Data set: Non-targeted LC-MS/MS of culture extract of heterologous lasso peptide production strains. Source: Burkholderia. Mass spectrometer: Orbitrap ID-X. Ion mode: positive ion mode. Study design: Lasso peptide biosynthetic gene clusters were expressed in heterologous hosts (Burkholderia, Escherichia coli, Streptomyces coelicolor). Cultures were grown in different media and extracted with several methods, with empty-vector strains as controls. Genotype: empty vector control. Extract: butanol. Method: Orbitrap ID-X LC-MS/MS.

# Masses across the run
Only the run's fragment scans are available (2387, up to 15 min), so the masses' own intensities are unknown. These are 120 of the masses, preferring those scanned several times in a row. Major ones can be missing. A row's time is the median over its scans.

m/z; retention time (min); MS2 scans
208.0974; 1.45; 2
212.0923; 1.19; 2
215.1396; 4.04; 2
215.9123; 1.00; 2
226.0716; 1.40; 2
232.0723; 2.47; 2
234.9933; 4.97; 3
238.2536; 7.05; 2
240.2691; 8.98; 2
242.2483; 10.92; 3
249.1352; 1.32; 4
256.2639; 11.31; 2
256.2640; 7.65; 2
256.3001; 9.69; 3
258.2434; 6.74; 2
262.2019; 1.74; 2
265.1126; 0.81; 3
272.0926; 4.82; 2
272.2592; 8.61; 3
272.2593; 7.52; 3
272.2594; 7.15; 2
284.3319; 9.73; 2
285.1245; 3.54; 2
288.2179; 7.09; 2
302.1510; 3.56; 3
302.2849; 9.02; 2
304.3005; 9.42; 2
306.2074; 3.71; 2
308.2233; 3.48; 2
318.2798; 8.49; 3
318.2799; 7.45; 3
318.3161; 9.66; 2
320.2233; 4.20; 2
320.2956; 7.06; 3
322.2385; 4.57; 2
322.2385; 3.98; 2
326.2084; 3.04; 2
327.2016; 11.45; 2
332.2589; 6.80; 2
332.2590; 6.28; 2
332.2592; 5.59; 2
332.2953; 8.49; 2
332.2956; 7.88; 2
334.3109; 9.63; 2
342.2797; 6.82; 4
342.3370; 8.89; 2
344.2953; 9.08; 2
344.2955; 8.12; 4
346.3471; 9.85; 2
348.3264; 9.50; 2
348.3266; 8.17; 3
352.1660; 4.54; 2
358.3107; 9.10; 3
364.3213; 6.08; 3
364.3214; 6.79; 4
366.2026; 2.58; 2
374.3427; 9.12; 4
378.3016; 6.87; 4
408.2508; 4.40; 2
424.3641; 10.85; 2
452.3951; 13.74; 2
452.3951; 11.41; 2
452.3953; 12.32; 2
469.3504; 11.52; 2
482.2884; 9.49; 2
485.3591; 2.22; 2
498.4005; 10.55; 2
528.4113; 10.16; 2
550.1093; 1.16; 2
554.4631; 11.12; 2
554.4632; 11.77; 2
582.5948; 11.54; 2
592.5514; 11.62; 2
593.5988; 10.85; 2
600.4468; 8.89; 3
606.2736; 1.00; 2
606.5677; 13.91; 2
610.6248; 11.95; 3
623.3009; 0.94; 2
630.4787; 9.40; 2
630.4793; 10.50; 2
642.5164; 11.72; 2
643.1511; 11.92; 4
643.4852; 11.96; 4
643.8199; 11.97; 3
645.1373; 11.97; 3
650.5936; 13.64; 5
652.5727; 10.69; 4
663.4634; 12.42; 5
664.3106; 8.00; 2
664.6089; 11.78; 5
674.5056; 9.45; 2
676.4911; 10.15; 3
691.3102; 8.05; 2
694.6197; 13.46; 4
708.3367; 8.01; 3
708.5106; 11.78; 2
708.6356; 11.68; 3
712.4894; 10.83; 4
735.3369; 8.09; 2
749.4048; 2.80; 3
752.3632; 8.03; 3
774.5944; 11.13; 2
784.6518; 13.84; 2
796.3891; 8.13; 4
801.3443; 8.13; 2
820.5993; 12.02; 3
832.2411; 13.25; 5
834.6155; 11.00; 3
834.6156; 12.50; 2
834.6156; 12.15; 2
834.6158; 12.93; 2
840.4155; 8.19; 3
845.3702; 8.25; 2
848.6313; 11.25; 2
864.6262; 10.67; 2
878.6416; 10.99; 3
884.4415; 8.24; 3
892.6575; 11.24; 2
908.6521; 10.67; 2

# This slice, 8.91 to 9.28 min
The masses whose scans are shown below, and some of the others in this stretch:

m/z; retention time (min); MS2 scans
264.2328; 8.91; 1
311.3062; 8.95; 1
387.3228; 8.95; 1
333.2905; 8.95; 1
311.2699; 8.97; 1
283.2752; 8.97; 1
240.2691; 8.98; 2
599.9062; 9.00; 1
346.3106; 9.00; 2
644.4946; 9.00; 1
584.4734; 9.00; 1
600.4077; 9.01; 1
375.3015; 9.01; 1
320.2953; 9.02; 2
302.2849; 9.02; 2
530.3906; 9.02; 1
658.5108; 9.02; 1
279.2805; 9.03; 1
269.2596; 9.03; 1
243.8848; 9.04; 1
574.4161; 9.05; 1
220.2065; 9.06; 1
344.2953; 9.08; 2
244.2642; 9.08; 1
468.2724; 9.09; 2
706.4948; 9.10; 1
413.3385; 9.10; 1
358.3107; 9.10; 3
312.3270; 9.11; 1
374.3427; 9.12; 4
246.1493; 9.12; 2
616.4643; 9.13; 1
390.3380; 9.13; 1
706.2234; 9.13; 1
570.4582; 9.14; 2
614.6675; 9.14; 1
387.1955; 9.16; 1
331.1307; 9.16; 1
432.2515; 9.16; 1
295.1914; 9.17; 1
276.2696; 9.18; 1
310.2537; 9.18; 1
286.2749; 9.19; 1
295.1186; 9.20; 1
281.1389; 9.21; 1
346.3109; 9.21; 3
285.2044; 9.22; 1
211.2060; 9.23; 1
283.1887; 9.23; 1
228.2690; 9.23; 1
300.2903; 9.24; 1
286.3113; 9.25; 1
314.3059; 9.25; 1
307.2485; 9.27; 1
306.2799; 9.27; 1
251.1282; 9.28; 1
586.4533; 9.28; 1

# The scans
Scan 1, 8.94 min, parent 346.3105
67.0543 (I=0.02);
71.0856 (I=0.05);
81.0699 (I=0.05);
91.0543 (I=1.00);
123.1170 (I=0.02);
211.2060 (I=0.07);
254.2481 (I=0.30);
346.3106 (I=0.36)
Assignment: C23H40NO+; most likely C23H40NO as [M]+. No structure assigned. Estimated probability 0.89. Class: Benzene and substituted derivatives.
Peak assignments: 71.0856: C5H11+ | 81.0699: C6H9+ | 91.0543: C7H7+ | 211.2060: C14H27O+ loss of C9H13N | 254.2481: C16H32NO+ loss of C7H8 | 346.3106: C23H40NO+ precursor
Ranked candidates for C23H40NO [M]+: CC(=O)CCCCCCCCCCCC[N+](C)(C)Cc1ccccc1, p=0.06 | CCCCCCCCCCCC(=O)CC[N+](C)(C)Cc1ccccc1 (in silico), p=0.04 | CCCCCCCCC(=O)CCCCC[N+](C)(C)Cc1ccccc1 (in silico), p=0.03 | none of these, p=0.87

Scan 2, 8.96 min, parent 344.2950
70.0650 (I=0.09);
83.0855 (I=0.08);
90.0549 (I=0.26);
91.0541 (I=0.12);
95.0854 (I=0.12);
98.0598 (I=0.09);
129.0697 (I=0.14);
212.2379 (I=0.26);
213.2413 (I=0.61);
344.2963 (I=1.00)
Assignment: C23H38NO+; most likely C23H38NO as [M]+. No structure assigned. A better scan would help confirm this. Estimated probability 0.72.
Peak assignments: 70.0650: C4H8N+ | 83.0855: C6H11+ | 91.0541: C7H7+ | 95.0854: C7H11+ | 98.0598: C5H8NO+ | 129.0697: C10H9+ | 212.2379: C14H30N+ loss of C9H8O | 344.2963: C23H38NO+ precursor

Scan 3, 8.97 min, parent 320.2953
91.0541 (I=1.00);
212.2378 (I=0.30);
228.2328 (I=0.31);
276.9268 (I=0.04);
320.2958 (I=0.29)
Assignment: C21H38NO+; most likely C21H38NO as [M]+. No structure assigned. Estimated probability 0.92. Class: Benzene and substituted derivatives.
Peak assignments: 91.0541: C7H7+ | 212.2378: C14H30N+ loss of C7H8O | 228.2328: C14H30NO+ loss of C7H8 | 320.2958: C21H38NO+ precursor

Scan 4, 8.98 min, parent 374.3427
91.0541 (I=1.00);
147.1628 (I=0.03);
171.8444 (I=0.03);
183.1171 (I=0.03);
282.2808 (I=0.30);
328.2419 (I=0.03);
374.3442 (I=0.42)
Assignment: Ion formula C25H44NO+; adduct and structure open. Estimated probability 0.99.
Peak assignments: 91.0541: C7H7+ | 374.3442: C25H44NO+ precursor

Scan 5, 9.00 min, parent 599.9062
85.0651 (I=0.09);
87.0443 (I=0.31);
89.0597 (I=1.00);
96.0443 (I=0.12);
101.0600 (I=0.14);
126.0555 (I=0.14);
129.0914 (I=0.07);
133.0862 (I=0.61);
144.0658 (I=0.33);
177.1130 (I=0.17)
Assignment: Fragments with one fitting formula: 144.0658 C6H10NO3+, 133.0862 C6H13O3+, 129.0914 C7H13O2+, 126.0555 C6H8NO2+, 101.0600 C5H9O2+, 96.0443 C5H6NO+, 89.0597 C4H9O2+, 87.0443 C4H7O2+, 85.0651 C5H9O+.

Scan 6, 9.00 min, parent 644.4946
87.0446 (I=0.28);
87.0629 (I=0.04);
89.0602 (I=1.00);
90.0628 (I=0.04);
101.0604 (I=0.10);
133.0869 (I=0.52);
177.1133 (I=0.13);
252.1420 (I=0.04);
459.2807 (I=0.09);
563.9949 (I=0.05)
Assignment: C32H70NO11+; most likely C32H66O11 as [M+NH4]+. No structure assigned. Estimated probability 0.87. Class: Organooxygen compounds.
Peak assignments: 87.0446: C4H7O2+ | 89.0602: C4H9O2+ | 101.0604: C5H9O2+ | 133.0869: C6H13O3+ | 459.2807: C20H43O11+ loss of C12H27N
Ranked candidates for C32H66O11 [M+NH4]+: CCCCCCCCCCCCOCCOCCOCCOCCOCCOCCOCCOCCOCCOCCO, p=0.37 | CC(C)CC(C)CC(CC(C)C)OCCOCCOCCOCCOCCOCCOCCOCCOCCOCCO, p=0.06 | CCCCCCCCCCC(C)OCCOCCOCCOCCOCCOCCOCCOCCOCCOCCO (in silico), p=0.04 | none of these, p=0.53

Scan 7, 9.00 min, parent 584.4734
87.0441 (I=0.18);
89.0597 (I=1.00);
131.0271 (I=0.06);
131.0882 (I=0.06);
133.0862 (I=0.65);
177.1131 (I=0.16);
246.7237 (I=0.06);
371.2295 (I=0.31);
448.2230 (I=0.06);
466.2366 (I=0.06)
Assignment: Tentative composition C30H66NO9+. The call may need more than this one scan. Estimated probability 0.62.
Peak assignments: 87.0441: C4H7O2+ | 89.0597: C4H9O2+ | 133.0862: C6H13O3+
Ranked candidates for C30H62O9 [M+NH4]+: CCCCCCCCCCCCCCOCCOCCOCCOCCOCCOCCOCCOCCO, p=0.26 | none of these, p=0.74

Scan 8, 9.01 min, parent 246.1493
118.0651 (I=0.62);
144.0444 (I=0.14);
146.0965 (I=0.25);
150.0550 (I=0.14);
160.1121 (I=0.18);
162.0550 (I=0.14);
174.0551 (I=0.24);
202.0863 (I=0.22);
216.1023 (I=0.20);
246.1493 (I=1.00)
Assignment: Ion formula C15H20NO2+; adduct and structure open. Estimated probability 1.00. Class: Indoles and derivatives.
Peak assignments: 118.0651: C8H8N+ loss of C7H12O2 | 144.0444: C9H6NO+ loss of C6H14O | 146.0965: C10H12N+ loss of C5H8O2 | 150.0550: C8H8NO2+ loss of C7H12 | 160.1121: C11H14N+ loss of C4H6O2 | 162.0550: C9H8NO2+ loss of C6H12 | 174.0551: C10H8NO2+ loss of C5H12 | 202.0863: C12H12NO2+ loss of C3H8 | 216.1023: C13H14NO2+ loss of C2H6 | 246.1493: C15H20NO2+ precursor

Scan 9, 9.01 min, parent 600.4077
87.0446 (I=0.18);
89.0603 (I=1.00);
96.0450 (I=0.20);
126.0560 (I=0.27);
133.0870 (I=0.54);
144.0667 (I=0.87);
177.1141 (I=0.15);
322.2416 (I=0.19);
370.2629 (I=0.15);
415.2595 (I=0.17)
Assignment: Fragments with one fitting formula: 89.0603 C4H9O2+, 87.0446 C4H7O2+.

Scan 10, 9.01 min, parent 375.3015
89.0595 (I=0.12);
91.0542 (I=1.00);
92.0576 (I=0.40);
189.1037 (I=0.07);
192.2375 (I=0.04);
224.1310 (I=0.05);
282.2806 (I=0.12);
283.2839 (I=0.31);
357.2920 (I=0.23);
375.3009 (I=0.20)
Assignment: Tentative composition C23H39N2O2+. Estimated probability 0.51.
Peak assignments: 91.0542: C7H7+ | 375.3009: C23H39N2O2+ precursor
Ranked candidates for C23H38N2O2 [M+H]+: CC1CC(OCC(O)CN2CCN(Cc3ccccc3)CC2)CC(C)(C)C1, p=0.26 | none of these, p=0.74

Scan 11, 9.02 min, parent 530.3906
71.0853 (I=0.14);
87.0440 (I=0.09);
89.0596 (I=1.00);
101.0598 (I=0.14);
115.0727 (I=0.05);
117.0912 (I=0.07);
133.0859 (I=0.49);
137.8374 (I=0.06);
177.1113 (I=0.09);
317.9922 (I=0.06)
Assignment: C25H56NO10+; most likely C25H52O10 as [M+NH4]+. No structure assigned. Estimated probability 0.98. Class: Glycerolipids.
Peak assignments: 71.0853: C5H11+ | 87.0440: C4H7O2+ | 89.0596: C4H9O2+ | 101.0598: C5H9O2+ | 117.0912: C6H13O2+ | 133.0859: C6H13O3+ | 177.1113: C8H17O4+
Ranked candidates for C25H52O10 [M+NH4]+: CCCCCCCCOCC(O)COCCOCCOCCOCCOCCOCCOCCO (in silico), p=0.06 | CCCCC(CC)COCC(O)COCCOCCOCCOCCOCCOCCOCCO (in silico), p=0.04 | none of these, p=0.90

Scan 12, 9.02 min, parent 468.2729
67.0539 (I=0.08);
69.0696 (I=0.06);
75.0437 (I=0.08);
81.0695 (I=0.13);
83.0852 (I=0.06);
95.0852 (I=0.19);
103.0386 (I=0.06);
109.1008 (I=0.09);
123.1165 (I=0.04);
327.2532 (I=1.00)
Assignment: Ion formula C21H43NO8P+; adduct and structure open. Estimated probability 1.00. Class: Glycerophospholipids.
Peak assignments: 67.0539: C5H7+ | 69.0696: C5H9+ | 75.0437: C3H7O2+ | 81.0695: C6H9+ | 83.0852: C6H11+ | 95.0852: C7H11+ | 103.0386: C4H7O3+ | 109.1008: C8H13+ | 123.1165: C9H15+ | 327.2532: C19H35O4+ loss of C2H8NO4P

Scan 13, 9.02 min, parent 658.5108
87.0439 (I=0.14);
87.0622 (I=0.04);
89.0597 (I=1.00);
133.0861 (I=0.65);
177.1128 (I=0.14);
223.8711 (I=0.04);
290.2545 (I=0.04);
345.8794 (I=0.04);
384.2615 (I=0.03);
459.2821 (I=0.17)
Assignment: C33H72NO11+; most likely C33H68O11 as [M+NH4]+. No structure assigned. Estimated probability 0.78. Class: Organooxygen compounds.
Peak assignments: 87.0439: C4H7O2+ | 89.0597: C4H9O2+ | 133.0861: C6H13O3+ | 177.1128: C8H17O4+
Ranked candidates for C33H68O11 [M+NH4]+: C13-Alcohol-10-ethoxylate, CCCCCCCCCCCCCOCCOCCOCCOCCOCCOCCOCCOCCOCCOCCO, p=0.23 | CCCCCCCCCCCC(C)OCCOCCOCCOCCOCCOCCOCCOCCOCCOCCO, p=0.20 | CC(C)CCCCCCCCCCOCCOCCOCCOCCOCCOCCOCCOCCOCCOCCO, p=0.05 | none of these, p=0.52

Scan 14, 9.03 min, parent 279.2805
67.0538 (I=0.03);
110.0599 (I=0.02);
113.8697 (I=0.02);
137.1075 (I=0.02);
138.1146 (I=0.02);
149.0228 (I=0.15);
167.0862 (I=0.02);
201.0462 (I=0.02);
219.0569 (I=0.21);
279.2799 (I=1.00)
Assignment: Fragments with one fitting formula: 137.1075 C8H13N2+, 67.0538 C5H7+.

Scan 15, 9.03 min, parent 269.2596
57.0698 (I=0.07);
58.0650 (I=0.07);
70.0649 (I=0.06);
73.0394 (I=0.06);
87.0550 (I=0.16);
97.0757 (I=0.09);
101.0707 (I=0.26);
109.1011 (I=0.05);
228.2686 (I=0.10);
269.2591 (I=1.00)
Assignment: Tentative composition C16H33N2O+. Estimated probability 0.81.
Peak assignments: 57.0698: C4H9+ | 58.0650: C3H8N+ | 70.0649: C4H8N+ loss of C12H25NO | 73.0394: C2H5N2O+ loss of C14H28 | 87.0550: C3H7N2O+ loss of C13H26 | 97.0757: C5H9N2+ loss of C11H24O | 101.0707: C4H9N2O+ loss of C12H24 | 109.1011: C8H13+ loss of C8H20N2O | 269.2591: C16H33N2O+ precursor

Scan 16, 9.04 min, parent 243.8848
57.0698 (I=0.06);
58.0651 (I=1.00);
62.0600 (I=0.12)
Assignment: Unassigned.

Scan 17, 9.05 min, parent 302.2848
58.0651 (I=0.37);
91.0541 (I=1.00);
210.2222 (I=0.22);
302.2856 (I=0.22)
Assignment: Ion formula C21H36N+; adduct and structure open. Estimated probability 1.00. Class: Benzene and substituted derivatives.
Peak assignments: 58.0651: C3H8N+ | 91.0541: C7H7+ | 210.2222: C14H28N+ loss of C7H8 | 302.2856: C21H36N+ precursor

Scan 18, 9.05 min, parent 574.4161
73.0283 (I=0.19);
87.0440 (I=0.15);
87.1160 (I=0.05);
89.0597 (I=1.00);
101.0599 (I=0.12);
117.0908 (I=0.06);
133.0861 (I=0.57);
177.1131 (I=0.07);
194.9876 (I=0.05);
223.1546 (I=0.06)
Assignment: Tentatively CCCCCCCOCCOCCOCCOCCOCCOCCOCCOCCOCCOCCO (C27H56O11, [M+NH4]+). Estimated probability 0.51. Class: Organooxygen compounds.
Peak assignments: 73.0283: C3H5O2+ | 87.0440: C4H7O2+ | 87.1160: C6H15+ | 89.0597: C4H9O2+ | 101.0599: C5H9O2+ | 117.0908: C6H13O2+ | 133.0861: C6H13O3+ | 223.1546: C10H23O5+
Ranked candidates for C27H56O11 [M+NH4]+: CCCCCCCOCCOCCOCCOCCOCCOCCOCCOCCOCCOCCO, p=0.51 | none of these, p=0.49

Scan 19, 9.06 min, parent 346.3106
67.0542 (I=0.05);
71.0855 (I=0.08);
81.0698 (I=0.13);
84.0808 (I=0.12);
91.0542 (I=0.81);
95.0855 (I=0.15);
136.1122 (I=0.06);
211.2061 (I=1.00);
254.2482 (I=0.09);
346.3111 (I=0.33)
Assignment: C23H40NO+; most likely C23H40NO as [M]+. No structure assigned. Estimated probability 0.76.
Peak assignments: 67.0542: C5H7+ | 71.0855: C5H11+ | 81.0698: C6H9+ | 84.0808: C5H10N+ | 91.0542: C7H7+ | 95.0855: C7H11+ | 136.1122: C9H14N+ | 211.2061: C14H27O+ loss of C9H13N | 254.2482: C16H32NO+ loss of C7H8 | 346.3111: C23H40NO+ precursor
Ranked candidates for C23H40NO [M]+: CCCCCCCCCC(=O)CCCC[N+](C)(C)Cc1ccccc1 (in silico), p=0.19 | none of these, p=0.81

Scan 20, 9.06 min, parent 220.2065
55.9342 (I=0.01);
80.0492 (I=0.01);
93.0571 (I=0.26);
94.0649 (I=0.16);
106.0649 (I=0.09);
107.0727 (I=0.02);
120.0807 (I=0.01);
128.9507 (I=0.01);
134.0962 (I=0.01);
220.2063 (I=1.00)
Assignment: Ion formula C15H26N+; adduct and structure open. Estimated probability 1.00. Class: Pyridines and derivatives.
Peak assignments: 93.0571: C6H7N+• | 94.0649: C6H8N+ loss of C9H18 | 106.0649: C7H8N+ loss of C8H18 | 120.0807: C8H10N+ loss of C7H16 | 220.2063: C15H26N+ precursor

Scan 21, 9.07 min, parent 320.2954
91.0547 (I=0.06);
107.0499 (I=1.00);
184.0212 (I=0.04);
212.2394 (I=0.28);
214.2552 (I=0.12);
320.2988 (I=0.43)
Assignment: Ion formula C21H38NO+; adduct and structure open. Estimated probability 1.00.
Peak assignments: 91.0547: C7H7+ | 107.0499: C7H7O+

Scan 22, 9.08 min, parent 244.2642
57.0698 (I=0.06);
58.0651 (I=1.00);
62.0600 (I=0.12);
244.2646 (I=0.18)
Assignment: C15H34NO+; most likely C15H33NO as [M+H]+. No structure assigned. Estimated probability 0.88.
Peak assignments: 57.0698: C4H9+ loss of C11H25NO | 58.0651: C3H8N+ loss of C12H26O | 62.0600: C2H8NO+ loss of C13H26 | 244.2646: C15H34NO+ precursor

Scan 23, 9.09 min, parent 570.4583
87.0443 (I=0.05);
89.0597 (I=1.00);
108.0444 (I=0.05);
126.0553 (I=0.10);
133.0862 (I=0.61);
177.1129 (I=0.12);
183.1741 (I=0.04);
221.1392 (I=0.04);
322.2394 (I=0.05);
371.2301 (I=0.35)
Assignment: C29H64NO9+; most likely C29H60O9 as [M+NH4]+. No structure assigned. Estimated probability 0.94. Class: Organooxygen compounds.
Peak assignments: 87.0443: C4H7O2+ | 89.0597: C4H9O2+ | 133.0862: C6H13O3+ | 177.1129: C8H17O4+ | 183.1741: C12H23O+
Ranked candidates for C29H60O9 [M+NH4]+: CCCCCCCCCCCC(C)OCCOCCOCCOCCOCCOCCOCCOCCO, p=0.26 | CCCCCCCCCCCCCOCCOCCOCCOCCOCCOCCOCCOCCO, p=0.14 | CCCCCCCCCCC(CC)OCCOCCOCCOCCOCCOCCOCCOCCO (in silico), p=0.04 | CCCCCCC(CCCCCC)OCCOCCOCCOCCOCCOCCOCCOCCO (in silico), p=0.03 | none of these, p=0.53

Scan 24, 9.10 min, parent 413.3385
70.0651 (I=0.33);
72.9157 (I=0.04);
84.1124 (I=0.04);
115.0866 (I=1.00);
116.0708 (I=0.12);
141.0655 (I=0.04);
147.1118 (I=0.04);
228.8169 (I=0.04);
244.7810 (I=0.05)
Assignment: C23H45N2O4+; most likely C23H44N2O4 as [M+H]+. No structure assigned. Estimated probability 0.94. Class: Carboxylic acids and derivatives.
Peak assignments: 70.0651: C4H8N+ | 115.0866: C5H11N2O+ | 116.0708: C5H10NO2+ | 141.0655: C6H9N2O2+ | 147.1118: C6H15N2O2+

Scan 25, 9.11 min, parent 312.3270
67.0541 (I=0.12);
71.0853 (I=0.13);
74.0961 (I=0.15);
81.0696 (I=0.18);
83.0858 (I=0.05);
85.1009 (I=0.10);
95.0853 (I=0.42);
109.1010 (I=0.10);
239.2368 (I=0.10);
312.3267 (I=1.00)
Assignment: Ion formula C20H42NO+; adduct and structure open. Estimated probability 0.96.
Peak assignments: 67.0541: C5H7+ | 71.0853: C5H11+ | 74.0961: C4H12N+ | 81.0696: C6H9+ | 83.0858: C6H11+ | 85.1009: C6H13+ | 95.0853: C7H11+ | 109.1010: C8H13+ | 239.2368: C16H31O+ loss of C4H11N | 312.3267: C20H42NO+ precursor

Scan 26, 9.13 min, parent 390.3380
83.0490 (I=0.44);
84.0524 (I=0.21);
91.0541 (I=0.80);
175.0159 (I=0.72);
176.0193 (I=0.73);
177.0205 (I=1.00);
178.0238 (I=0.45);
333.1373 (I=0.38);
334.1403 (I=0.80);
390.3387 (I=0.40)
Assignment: Tentative composition C25H44NO2+. Some main peaks are unassigned, so the spectrum may be mixed.

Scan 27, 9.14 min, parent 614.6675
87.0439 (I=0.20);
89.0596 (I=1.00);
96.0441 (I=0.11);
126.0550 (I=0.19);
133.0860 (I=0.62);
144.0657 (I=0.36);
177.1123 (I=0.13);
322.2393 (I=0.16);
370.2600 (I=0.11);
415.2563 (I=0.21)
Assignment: Fragments with one fitting formula: 144.0657 C6H10NO3+, 133.0860 C6H13O3+, 126.0550 C6H8NO2+, 96.0441 C5H6NO+, 89.0596 C4H9O2+, 87.0439 C4H7O2+.

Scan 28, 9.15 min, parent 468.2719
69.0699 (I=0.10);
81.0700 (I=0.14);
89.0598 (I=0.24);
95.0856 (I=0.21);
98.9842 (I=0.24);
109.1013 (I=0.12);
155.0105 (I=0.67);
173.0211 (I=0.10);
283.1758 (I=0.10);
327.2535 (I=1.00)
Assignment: Ion formula C21H43NO8P+; adduct and structure open. Estimated probability 1.00. Class: Glycerophospholipids.
Peak assignments: 69.0699: C5H9+ | 81.0700: C6H9+ | 89.0598: C4H9O2+ | 95.0856: C7H11+ | 98.9842: H4O4P+ | 109.1013: C8H13+ | 155.0105: C3H8O5P+ | 173.0211: C3H10O6P+ | 327.2535: C19H35O4+ loss of C2H8NO4P

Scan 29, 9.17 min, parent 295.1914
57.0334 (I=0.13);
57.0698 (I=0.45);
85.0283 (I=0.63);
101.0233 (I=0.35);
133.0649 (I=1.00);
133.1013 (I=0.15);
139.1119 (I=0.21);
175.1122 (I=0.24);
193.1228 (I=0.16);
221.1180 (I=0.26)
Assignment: Ion formula C17H27O4+; adduct and structure open. Estimated probability 0.99.
Peak assignments: 57.0334: C3H5O+ | 57.0698: C4H9+ | 85.0283: C4H5O2+ | 101.0233: C4H5O3+ loss of C13H22O | 133.0649: C9H9O+ loss of C8H18O3 | 133.1013: C10H13+ loss of C7H14O4 | 139.1119: C9H15O+ loss of C8H12O3 | 175.1122: C12H15O+ loss of C5H12O3 | 193.1228: C12H17O2+ loss of C5H10O2 | 221.1180: C13H17O3+ loss of C4H10O

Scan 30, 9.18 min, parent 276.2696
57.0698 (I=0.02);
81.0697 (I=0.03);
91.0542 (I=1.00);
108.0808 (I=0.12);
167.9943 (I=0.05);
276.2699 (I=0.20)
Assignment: Ion formula C19H34N+; adduct and structure open. Estimated probability 0.94. Class: Benzene and substituted derivatives.
Peak assignments: 91.0542: C7H7+ loss of C12H27N | 108.0808: C7H10N+ loss of C12H24 | 276.2699: C19H34N+ precursor

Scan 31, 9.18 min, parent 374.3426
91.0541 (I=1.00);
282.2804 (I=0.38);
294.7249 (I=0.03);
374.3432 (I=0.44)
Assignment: Ion formula C25H44NO+; adduct and structure open. Estimated probability 0.99.
Peak assignments: 91.0541: C7H7+ | 374.3432: C25H44NO+ precursor

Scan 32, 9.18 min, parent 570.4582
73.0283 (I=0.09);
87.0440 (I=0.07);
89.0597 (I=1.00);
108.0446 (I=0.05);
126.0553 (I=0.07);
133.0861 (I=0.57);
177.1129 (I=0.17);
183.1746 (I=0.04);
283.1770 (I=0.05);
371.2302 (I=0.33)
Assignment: C29H64NO9+; most likely C29H60O9 as [M+NH4]+. No structure assigned. Estimated probability 0.94. Class: Organooxygen compounds.
Peak assignments: 73.0283: C3H5O2+ | 87.0440: C4H7O2+ | 89.0597: C4H9O2+ | 133.0861: C6H13O3+ | 177.1129: C8H17O4+ | 183.1746: C12H23O+
Ranked candidates for C29H60O9 [M+NH4]+: CCCCCCCCCCCC(C)OCCOCCOCCOCCOCCOCCOCCOCCO, p=0.26 | CCCCCCCCCCCCCOCCOCCOCCOCCOCCOCCOCCOCCO, p=0.14 | CCCCCCCCCCC(CC)OCCOCCOCCOCCOCCOCCOCCOCCO (in silico), p=0.04 | CCCCCCC(CCCCCC)OCCOCCOCCOCCOCCOCCOCCOCCO (in silico), p=0.03 | none of these, p=0.53

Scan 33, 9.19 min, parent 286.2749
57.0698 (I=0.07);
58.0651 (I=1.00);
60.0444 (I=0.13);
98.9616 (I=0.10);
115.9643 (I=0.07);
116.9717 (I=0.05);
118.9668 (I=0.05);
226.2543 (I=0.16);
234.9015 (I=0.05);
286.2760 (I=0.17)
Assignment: Ion formula C17H36NO2+; adduct and structure open. Estimated probability 0.98.
Peak assignments: 57.0698: C4H9+ | 58.0651: C3H8N+ | 60.0444: C2H6NO+ | 286.2760: C17H36NO2+ precursor
Ranked candidates for C17H35NO2 [M+H]+: 3-aminopropyl tetradecanoate, CCCCCCCCCCCCCC(=O)OCCCN, p=0.20 | none of these, p=0.80

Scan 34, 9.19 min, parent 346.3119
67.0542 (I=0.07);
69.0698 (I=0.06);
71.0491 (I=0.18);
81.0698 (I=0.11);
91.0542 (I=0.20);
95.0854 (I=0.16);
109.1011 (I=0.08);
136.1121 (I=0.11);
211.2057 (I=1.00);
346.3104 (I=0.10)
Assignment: C23H40NO+; most likely C23H40NO as [M]+. No structure assigned. Estimated probability 0.97. Class: Benzene and substituted derivatives.
Peak assignments: 67.0542: C5H7+ | 69.0698: C5H9+ | 71.0491: C4H7O+ | 81.0698: C6H9+ | 91.0542: C7H7+ | 95.0854: C7H11+ | 109.1011: C8H13+ | 136.1121: C9H14N+ | 211.2057: C14H27O+ loss of C9H13N | 346.3104: C23H40NO+ precursor
Ranked candidates for C23H40NO [M]+: CCCCCCCCCCC(=O)CCC[N+](C)(C)Cc1ccccc1 (in silico), p=0.17 | none of these, p=0.83

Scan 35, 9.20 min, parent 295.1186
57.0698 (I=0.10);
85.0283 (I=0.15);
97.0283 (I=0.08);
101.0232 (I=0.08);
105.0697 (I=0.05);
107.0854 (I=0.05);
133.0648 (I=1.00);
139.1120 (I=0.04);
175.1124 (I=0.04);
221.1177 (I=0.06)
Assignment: Ion formula C15H19O6+; adduct and structure open. Estimated probability 0.99.
Peak assignments: 57.0698: C4H9+ | 85.0283: C4H5O2+ | 97.0283: C5H5O2+ loss of C10H14O4 | 101.0232: C4H5O3+ loss of C11H14O3 | 105.0697: C8H9+ loss of C7H10O6 | 107.0854: C8H11+ loss of C7H8O6 | 133.0648: C9H9O+ loss of C6H10O5 | 139.1120: C9H15O+ loss of C6H4O5 | 175.1124: C12H15O+ loss of C3H4O5 | 221.1177: C13H17O3+ loss of C2H2O3

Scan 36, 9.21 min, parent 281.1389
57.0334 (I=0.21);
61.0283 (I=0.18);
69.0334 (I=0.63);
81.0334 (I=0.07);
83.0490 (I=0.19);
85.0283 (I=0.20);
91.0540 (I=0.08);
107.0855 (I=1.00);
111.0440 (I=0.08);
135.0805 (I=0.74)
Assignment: Ion formula C15H21O5+; adduct and structure open. Estimated probability 1.00.
Peak assignments: 57.0334: C3H5O+ | 61.0283: C2H5O2+ | 69.0334: C4H5O+ | 81.0334: C5H5O+ | 83.0490: C5H7O+ loss of C10H14O4 | 85.0283: C4H5O2+ loss of C11H16O3 | 91.0540: C7H7+ loss of C8H14O5 | 107.0855: C8H11+ loss of C7H10O5 | 111.0440: C6H7O2+ loss of C9H14O3 | 135.0805: C9H11O+ loss of C6H10O4
Ranked candidates for C15H22O6 [M+H-H2O]+: Cc1ccc(C2OC(CO)C(O)C(C(O)CO)O2)cc1C, p=0.27 | Cc1ccc(C2OCC(O)C(C(O)C(O)CO)O2)cc1C, p=0.09 | Cc1ccc(C2OCC(O)C(C(O)C(O)CO)O2)c(C)c1, p=0.07 | none of these, p=0.57

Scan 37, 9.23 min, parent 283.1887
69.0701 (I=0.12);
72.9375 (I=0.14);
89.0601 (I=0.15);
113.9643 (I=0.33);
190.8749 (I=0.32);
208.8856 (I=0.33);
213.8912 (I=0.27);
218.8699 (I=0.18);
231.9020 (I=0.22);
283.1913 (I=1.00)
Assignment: Fragments with one fitting formula: 89.0601 C4H9O2+, 69.0701 C5H9+.

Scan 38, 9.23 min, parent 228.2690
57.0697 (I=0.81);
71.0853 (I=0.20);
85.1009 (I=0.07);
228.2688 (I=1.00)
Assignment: Ion formula C15H34N+; adduct and structure open. Estimated probability 1.00. Class: Organonitrogen compounds.
Peak assignments: 57.0697: C4H9+ loss of C11H25N | 71.0853: C5H11+ loss of C10H23N | 85.1009: C6H13+ loss of C9H21N | 228.2688: C15H34N+ precursor

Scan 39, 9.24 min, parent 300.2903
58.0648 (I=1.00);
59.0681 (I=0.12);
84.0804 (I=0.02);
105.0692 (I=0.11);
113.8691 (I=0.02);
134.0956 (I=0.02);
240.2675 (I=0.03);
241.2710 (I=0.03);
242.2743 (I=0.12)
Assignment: Ion formula C18H38NO2+; adduct and structure open. Estimated probability 1.00.
Peak assignments: 58.0648: C3H8N+ | 105.0692: C8H9+
Ranked candidates: acetyloxy-dimethyl-tetradecylazanium, CCCCCCCCCCCCCC[N+](C)(C)OC(C)=O as [M]+, p=0.05 | 2-[dimethyl(tetradecyl)azaniumyl]acetate, CCCCCCCCCCCCCC[N+](C)(C)CC(=O)[O-] as [M+H]+, p=0.05 | none of these, p=0.90

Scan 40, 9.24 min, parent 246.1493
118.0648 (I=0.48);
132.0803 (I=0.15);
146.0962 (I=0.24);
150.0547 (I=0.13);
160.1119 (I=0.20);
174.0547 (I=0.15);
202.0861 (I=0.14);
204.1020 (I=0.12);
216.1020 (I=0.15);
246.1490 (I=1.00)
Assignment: Ion formula C15H20NO2+; adduct and structure open. Estimated probability 1.00. Class: Indoles and derivatives.
Peak assignments: 118.0648: C8H8N+ loss of C7H12O2 | 132.0803: C9H10N+ loss of C6H10O2 | 146.0962: C10H12N+ loss of C5H8O2 | 150.0547: C8H8NO2+ loss of C7H12 | 160.1119: C11H14N+ loss of C4H6O2 | 174.0547: C10H8NO2+ loss of C5H12 | 202.0861: C12H12NO2+ loss of C3H8 | 204.1020: C12H14NO2+ loss of C3H6 | 216.1020: C13H14NO2+ loss of C2H6 | 246.1490: C15H20NO2+ precursor

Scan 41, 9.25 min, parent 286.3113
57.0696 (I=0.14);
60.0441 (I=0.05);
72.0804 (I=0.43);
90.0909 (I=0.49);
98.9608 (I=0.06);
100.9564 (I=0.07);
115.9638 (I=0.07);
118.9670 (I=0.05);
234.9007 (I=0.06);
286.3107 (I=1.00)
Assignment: C18H40NO+; most likely C18H40NO as [M]+. No structure assigned. Estimated probability 0.79. Class: Organonitrogen compounds.
Peak assignments: 57.0696: C4H9+ | 60.0441: C2H6NO+ | 72.0804: C4H10N+ | 90.0909: C4H12NO+ loss of C14H28 | 286.3107: C18H40NO+ precursor
Ranked candidates for C18H40NO [M]+: 2-hydroxyethyl-dimethyl-tetradecylazanium, CCCCCCCCCCCCCC[N+](C)(C)CCO, p=0.48 | none of these, p=0.52

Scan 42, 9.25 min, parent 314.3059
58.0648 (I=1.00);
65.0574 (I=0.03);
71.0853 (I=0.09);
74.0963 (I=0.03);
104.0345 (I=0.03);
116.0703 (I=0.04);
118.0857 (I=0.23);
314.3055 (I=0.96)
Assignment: Ion formula C19H40NO2+; adduct and structure open. Estimated probability 0.99.
Peak assignments: 58.0648: C3H8N+ | 71.0853: C5H11+ | 118.0857: C5H12NO2+ loss of C14H28 | 314.3055: C19H40NO2+ precursor
Ranked candidates: 3-aminopropyl hexadecanoate, CCCCCCCCCCCCCCCC(=O)OCCCN as [M+H]+, p=0.26 | tetradecyl 3-(dimethylamino)propanoate, CCCCCCCCCCCCCCOC(=O)CCN(C)C as [M+H]+, p=0.06 | (2-methoxy-2-oxoethyl)-dimethyl-tetradecylazanium, CCCCCCCCCCCCCC[N+](C)(C)CC(=O)OC as [M]+, p=0.04 | none of these, p=0.64

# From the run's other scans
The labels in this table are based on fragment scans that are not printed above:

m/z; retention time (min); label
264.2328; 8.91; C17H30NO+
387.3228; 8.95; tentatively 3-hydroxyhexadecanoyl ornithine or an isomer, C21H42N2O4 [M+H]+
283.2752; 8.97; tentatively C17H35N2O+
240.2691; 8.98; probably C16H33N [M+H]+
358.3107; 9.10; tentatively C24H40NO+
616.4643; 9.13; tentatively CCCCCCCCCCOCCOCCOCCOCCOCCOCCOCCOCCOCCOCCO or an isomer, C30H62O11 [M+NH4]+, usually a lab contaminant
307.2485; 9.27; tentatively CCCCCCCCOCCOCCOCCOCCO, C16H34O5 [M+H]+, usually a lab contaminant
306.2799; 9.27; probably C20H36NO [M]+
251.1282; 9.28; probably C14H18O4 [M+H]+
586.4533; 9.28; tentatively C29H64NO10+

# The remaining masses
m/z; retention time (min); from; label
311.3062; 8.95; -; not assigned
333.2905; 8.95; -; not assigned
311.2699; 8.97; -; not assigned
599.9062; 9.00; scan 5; not assigned
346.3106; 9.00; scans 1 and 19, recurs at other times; probably C23H40NO [M]+ (perhaps background, or a peak's tail)
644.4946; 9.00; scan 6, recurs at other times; probably C32H66O11 [M+NH4]+ (perhaps background, or a peak's tail)
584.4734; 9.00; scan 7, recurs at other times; tentatively C30H66NO9+ (perhaps background, or a peak's tail)
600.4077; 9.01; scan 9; not assigned
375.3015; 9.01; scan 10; tentatively C23H39N2O2+
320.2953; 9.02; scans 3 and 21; probably C21H38NO [M]+
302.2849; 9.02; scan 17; C21H36N+
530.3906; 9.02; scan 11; probably C25H52O10 [M+NH4]+
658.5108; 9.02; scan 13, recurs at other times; probably C33H68O11 [M+NH4]+ (perhaps background, or a peak's tail)
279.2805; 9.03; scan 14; not assigned
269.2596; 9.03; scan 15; tentatively C16H33N2O+
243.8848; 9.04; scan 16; not assigned
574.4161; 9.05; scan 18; tentatively CCCCCCCOCCOCCOCCOCCOCCOCCOCCOCCOCCOCCO, C27H56O11 [M+NH4]+, usually a lab contaminant
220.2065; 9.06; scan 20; C15H26N+
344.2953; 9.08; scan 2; probably C23H38NO [M]+
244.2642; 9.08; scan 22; probably C15H33NO [M+H]+
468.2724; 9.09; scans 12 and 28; C21H43NO8P+
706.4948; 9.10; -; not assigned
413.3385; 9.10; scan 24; probably C23H44N2O4 [M+H]+
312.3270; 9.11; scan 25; C20H42NO+
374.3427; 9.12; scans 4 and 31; C25H44NO+
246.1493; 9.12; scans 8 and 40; C15H20NO2+
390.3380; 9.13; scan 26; tentatively C25H44NO2+ (the spectrum may be mixed)
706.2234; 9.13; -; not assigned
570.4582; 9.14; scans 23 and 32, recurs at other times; probably C29H60O9 [M+NH4]+ (perhaps background, or a peak's tail)
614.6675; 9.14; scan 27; not assigned
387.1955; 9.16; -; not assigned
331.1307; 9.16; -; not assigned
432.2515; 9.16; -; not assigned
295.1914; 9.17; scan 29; C17H27O4+
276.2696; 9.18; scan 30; C19H34N+
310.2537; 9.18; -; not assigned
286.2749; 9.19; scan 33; C17H36NO2+
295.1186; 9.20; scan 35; C15H19O6+
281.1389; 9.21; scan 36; C15H21O5+
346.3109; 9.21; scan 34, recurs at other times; probably C23H40NO [M]+ (perhaps background, or a peak's tail)
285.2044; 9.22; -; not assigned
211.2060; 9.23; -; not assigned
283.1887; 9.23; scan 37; not assigned
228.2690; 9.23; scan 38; C15H34N+
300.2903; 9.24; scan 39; C18H38NO2+
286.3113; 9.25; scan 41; probably C18H40NO [M]+
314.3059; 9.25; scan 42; C19H40NO2+